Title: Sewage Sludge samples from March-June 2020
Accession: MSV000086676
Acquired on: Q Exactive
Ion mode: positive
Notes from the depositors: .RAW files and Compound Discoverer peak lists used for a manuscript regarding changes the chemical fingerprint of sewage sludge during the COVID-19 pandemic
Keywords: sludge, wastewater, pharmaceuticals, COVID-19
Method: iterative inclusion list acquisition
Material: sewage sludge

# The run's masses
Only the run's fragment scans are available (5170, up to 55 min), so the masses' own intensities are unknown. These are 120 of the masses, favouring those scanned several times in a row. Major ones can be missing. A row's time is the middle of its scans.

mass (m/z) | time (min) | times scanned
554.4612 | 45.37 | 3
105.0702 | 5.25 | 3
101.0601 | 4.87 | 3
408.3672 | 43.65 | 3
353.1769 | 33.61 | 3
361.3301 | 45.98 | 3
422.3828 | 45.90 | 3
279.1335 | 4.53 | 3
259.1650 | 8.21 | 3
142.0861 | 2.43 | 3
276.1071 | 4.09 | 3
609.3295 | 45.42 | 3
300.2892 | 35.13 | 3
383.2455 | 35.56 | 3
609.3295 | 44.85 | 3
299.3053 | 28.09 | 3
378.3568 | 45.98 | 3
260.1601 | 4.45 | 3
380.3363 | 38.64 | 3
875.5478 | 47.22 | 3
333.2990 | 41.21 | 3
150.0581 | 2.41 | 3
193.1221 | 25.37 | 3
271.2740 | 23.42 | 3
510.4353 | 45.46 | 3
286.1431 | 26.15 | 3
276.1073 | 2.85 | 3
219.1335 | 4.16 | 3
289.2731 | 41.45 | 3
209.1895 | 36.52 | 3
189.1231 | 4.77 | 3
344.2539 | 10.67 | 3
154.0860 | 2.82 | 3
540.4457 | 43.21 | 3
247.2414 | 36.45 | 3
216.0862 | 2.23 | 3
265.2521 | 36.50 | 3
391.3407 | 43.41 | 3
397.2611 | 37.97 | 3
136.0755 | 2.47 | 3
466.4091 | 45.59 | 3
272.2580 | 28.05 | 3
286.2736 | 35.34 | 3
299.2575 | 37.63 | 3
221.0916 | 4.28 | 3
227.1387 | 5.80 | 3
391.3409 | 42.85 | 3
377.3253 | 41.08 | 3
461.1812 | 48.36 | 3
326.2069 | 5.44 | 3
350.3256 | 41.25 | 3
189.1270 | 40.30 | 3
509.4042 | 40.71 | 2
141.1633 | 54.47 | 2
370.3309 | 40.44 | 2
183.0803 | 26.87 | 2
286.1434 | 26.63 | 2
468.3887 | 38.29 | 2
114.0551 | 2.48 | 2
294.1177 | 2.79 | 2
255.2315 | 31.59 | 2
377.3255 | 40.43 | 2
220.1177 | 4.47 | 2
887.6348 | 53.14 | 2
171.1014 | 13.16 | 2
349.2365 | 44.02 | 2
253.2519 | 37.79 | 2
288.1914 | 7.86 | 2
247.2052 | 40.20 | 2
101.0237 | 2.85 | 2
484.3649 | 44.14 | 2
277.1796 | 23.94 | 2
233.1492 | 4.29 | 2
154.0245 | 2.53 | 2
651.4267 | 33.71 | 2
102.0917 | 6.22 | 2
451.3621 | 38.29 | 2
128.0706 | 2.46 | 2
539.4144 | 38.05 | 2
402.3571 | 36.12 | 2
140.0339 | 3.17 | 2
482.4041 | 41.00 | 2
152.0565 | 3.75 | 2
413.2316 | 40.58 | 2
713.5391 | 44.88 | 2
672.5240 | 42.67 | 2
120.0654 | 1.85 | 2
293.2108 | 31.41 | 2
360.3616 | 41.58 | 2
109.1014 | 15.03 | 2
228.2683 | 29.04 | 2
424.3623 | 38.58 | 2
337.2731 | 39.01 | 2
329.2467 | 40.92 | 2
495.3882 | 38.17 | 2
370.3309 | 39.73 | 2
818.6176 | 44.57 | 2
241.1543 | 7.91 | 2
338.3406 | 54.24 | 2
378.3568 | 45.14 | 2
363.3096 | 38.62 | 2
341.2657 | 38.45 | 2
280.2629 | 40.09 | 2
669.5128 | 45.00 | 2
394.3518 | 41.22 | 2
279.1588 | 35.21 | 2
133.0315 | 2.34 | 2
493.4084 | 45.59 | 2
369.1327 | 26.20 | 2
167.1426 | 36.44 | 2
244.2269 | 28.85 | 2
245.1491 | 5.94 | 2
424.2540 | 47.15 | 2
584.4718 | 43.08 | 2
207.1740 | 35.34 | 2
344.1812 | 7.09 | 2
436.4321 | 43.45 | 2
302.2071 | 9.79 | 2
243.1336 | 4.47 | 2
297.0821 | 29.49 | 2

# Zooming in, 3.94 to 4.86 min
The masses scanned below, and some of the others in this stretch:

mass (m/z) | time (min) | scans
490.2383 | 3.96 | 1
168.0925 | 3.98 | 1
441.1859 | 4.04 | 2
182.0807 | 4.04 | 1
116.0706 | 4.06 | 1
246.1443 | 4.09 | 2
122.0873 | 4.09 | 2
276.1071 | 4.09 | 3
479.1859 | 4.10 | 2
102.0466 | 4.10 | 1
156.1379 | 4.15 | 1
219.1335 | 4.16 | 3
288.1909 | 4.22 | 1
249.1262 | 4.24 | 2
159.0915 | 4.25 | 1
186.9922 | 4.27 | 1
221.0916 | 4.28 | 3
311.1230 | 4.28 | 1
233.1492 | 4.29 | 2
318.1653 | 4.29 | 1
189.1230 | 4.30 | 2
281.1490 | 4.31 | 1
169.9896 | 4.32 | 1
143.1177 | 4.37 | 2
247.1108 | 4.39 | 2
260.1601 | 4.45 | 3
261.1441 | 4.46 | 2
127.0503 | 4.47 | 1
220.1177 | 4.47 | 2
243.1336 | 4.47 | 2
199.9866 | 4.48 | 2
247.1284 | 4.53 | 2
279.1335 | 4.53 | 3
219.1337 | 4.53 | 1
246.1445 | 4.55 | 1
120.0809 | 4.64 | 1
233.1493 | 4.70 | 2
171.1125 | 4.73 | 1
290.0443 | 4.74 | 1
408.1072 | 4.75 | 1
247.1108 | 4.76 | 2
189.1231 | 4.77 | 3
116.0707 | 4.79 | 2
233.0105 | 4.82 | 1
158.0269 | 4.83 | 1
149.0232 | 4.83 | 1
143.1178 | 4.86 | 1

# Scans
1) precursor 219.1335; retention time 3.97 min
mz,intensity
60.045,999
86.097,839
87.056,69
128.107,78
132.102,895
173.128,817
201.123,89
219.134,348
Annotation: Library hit: Serylleucine; C9H18N2O4; [M+H]+; CC(C)CC(NC(=O)C(N)CO)C(=O)O. Regioisomers cannot be ruled out by MS2. (Organic acids and derivatives / Carboxylic acids and derivatives)

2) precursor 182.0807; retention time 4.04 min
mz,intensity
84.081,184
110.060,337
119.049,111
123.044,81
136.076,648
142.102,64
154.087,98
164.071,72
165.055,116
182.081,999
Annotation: Ion C9H12NO3+, likely [M+H]+ of C9H11NO3; structure open. Estimated probability 0.98.
Structure candidates for C9H11NO3 [M+H]+, most likely first: Tyrosine, NC(Cc1ccc(O)cc1)C(=O)O (0.11); (4-aminophenyl) 2-hydroxypropanoate, CC(O)C(=O)Oc1ccc(N)cc1 (0.05); none of these (0.84)

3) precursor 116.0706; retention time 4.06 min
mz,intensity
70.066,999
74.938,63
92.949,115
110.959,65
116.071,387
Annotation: C5H9NO2, seen as [M+H]+; assigned to Proline, O=C(O)C1CCCN1. Estimated probability 0.97. Class: Carboxylic acids and derivatives.
Structure candidates for C5H9NO2 [M+H]+, most likely first: Proline, O=C(O)C1CCCN1 (0.97); none of these (0.03)

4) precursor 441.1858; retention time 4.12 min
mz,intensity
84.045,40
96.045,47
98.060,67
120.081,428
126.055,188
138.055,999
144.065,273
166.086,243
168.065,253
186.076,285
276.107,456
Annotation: Ion C20H29N2O9+, likely [M+H]+ of C20H28N2O9; structure open. Estimated probability 1.00.

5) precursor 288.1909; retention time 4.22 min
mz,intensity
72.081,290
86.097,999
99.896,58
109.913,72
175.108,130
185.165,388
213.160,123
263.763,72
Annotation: Ion C13H26N3O4+, likely [M+H]+ of C13H25N3O4; structure open. Estimated probability 0.98.
Structure candidates for C13H25N3O4 [M+H]+, most likely first: Ile-Val-Gly, CCC(C)C(N)C(=O)NC(C(=O)NCC(=O)O)C(C)C (0.43); Val-Ile-Gly, CCC(C)C(NC(=O)C(N)C(C)C)C(=O)NCC(=O)O (0.04); none of these (0.53)

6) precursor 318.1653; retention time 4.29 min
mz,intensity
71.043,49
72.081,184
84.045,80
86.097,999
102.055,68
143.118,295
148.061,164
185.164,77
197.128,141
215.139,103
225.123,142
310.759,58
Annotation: Ion C13H24N3O6+, likely [M+H]+ of C13H23N3O6; structure open. Estimated probability 0.98.

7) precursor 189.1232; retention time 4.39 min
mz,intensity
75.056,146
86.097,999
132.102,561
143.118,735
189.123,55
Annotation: Ion C8H17N2O3+, likely [M+H]+ of C8H16N2O3; structure open. Estimated probability 0.98. Class: Carboxylic acids and derivatives.
Structure candidates for C8H16N2O3 [M+H]+, most likely first: Gly-Ile, CCC(C)C(NC(=O)CN)C(=O)O (0.16); Gly-Leu, CC(C)CC(NC(=O)CN)C(=O)O (0.12); none of these (0.72)

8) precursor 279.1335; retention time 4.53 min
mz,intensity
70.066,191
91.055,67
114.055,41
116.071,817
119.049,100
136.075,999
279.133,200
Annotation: Level 2: tyrosyl-proline | C14H18N2O4 | [M+H]+ | NC(Cc1ccc(O)cc1)C(=O)N1CCCC1C(=O)O

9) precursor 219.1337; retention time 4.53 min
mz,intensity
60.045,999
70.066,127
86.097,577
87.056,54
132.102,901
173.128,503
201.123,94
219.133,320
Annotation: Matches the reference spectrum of Serylleucine. Formula C9H18N2O4, ion [M+H]+, structure N(C(=O)C(N)CO)C(CC(C)C)C(=O)O. No standard was run, so an isomer is possible. (Organic acids and derivatives / Carboxylic acids and derivatives)

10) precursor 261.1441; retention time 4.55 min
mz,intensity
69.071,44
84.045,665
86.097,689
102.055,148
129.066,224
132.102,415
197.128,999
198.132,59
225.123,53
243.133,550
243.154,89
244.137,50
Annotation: Ion C11H21N2O5+, likely [M+H]+ of C11H20N2O5; structure open. Estimated probability 1.00. Class: Carboxylic acids and derivatives.
Structure candidates for C11H20N2O5 [M+H]+, most likely first: glutamylisoleucine, CCC(C)C(NC(=O)C(N)CCC(=O)O)C(=O)O (0.43); Glu-Leu, CC(C)CC(NC(=O)C(N)CCC(=O)O)C(=O)O (0.03); gamma-Glu-Ile, CCC(C)C(NC(=O)CCC(N)C(=O)O)C(=O)O (0.03); none of these (0.51)

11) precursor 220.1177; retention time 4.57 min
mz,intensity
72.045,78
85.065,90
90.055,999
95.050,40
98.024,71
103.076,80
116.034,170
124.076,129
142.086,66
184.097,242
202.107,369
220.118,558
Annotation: Neutral formula C9H17NO5 ([M+H]+); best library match pantothenic acid, SMILES CC(C)(CO)C(O)C(=O)NCCC(=O)O.

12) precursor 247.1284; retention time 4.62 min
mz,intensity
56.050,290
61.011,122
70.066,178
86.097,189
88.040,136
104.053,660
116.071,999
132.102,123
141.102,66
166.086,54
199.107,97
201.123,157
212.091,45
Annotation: Ion C10H19N2O5+, likely [M+H]+ of C10H18N2O5; structure open. Estimated probability 0.96. Class: Carboxylic acids and derivatives.
Structure candidates for C10H18N2O5 [M+H]+, most likely first: aspartylleucine, CC(C)CC(NC(=O)C(N)CC(=O)O)C(=O)O (0.17); Asp-Ile, CCC(C)C(NC(=O)C(N)CC(=O)O)C(=O)O (0.16); none of these (0.67)

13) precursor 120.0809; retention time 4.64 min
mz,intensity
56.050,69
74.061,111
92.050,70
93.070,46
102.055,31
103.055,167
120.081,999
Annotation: Ion formula C8H10N+; adduct and structure open. Estimated probability 1.00.

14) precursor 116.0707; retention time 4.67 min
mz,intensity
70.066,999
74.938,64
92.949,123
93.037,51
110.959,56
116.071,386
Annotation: C5H9NO2, seen as [M+H]+; assigned to Proline, O=C(O)C1CCCN1. Estimated probability 0.97.
Structure candidates for C5H9NO2 [M+H]+, most likely first: Proline, O=C(O)C1CCCN1 (0.97); none of these (0.03)

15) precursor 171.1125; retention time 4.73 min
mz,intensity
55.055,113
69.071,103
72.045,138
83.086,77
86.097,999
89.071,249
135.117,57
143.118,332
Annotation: Ion formula C8H15N2O2+; adduct and structure open. Estimated probability 1.00.

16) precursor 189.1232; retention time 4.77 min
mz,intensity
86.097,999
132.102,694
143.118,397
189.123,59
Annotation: Ion C8H17N2O3+, likely [M+H]+ of C8H16N2O3; structure open. Estimated probability 0.98. Class: Carboxylic acids and derivatives.
Structure candidates for C8H16N2O3 [M+H]+, most likely first: Gly-Ile, CCC(C)C(NC(=O)CN)C(=O)O (0.16); Gly-Leu, CC(C)CC(NC(=O)CN)C(=O)O (0.12); none of these (0.72)

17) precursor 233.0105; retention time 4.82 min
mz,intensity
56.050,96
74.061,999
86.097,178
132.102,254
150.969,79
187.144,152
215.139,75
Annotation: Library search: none. Formula: undetermined.

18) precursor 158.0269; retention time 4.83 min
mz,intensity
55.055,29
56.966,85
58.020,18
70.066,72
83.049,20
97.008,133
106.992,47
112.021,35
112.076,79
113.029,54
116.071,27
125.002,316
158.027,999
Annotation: Ion formula probably C6H8NO2S+. The call may need more than this one scan.

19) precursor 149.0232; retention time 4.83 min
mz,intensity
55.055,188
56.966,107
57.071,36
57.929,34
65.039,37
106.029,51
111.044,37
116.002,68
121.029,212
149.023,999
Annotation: Ion formula probably C8H5O3+.

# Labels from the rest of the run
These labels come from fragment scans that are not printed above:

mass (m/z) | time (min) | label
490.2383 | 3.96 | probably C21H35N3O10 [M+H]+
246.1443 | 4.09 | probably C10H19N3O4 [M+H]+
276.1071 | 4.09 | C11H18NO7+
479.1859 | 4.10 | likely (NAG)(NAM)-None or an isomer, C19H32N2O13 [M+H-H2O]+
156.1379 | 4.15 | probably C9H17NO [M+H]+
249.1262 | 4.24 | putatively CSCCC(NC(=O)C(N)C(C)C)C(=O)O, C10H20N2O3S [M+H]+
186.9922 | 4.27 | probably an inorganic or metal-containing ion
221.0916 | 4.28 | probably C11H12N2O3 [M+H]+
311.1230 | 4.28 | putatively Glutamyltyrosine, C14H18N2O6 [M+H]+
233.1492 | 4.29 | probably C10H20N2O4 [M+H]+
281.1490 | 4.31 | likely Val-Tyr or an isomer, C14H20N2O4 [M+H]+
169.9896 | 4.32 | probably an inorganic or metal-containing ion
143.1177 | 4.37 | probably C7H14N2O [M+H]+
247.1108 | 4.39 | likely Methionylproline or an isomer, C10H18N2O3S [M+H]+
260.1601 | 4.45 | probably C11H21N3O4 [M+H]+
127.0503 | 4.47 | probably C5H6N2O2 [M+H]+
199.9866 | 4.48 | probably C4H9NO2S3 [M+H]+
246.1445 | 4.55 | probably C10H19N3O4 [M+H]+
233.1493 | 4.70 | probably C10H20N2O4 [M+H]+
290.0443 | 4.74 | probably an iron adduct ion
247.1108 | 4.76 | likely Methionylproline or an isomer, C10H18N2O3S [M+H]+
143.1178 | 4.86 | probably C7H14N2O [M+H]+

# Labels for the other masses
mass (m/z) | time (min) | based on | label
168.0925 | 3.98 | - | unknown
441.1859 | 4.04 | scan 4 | probably C20H28N2O9 [M+H]+
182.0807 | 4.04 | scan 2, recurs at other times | probably C9H11NO3 [M+H]+ (perhaps background, or a peak's tail)
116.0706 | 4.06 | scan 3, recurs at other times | Proline, C5H9NO2 [M+H]+ (perhaps background, or a peak's tail)
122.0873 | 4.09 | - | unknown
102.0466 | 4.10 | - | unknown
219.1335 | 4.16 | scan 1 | putatively Serylleucine or an isomer, C9H18N2O4 [M+H]+
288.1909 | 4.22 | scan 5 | probably C13H25N3O4 [M+H]+
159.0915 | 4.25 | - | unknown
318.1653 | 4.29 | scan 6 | probably C13H23N3O6 [M+H]+
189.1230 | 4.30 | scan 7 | probably C8H16N2O3 [M+H]+
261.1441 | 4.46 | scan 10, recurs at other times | probably C11H20N2O5 [M+H]+ (perhaps background, or a peak's tail)
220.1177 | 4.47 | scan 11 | putatively pantothenic acid, C9H17NO5 [M+H]+
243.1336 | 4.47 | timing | probably [M+H-NH3]+ of the molecule that gives 260.1601 (C11H21N3O4)
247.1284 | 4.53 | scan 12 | probably C10H18N2O5 [M+H]+
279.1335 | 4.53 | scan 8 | putatively tyrosyl-proline, C14H18N2O4 [M+H]+
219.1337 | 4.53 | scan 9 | putatively Serylleucine or an isomer, C9H18N2O4 [M+H]+
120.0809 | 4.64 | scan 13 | C8H10N+
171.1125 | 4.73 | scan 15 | C8H15N2O2+
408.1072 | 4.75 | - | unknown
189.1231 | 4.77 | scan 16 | probably C8H16N2O3 [M+H]+
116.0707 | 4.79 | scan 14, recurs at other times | Proline, C5H9NO2 [M+H]+ (perhaps background, or a peak's tail)
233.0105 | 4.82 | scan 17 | unknown
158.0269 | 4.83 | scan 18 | tentatively C6H8NO2S+
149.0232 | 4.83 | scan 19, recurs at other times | tentatively C8H5O3+ (perhaps background, or a peak's tail)

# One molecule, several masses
- At 4.45 min, 2 masses probably come from one molecule, C11H21N3O4: 260.1601 [M+H]+ and 243.1336 [M+H-NH3]+.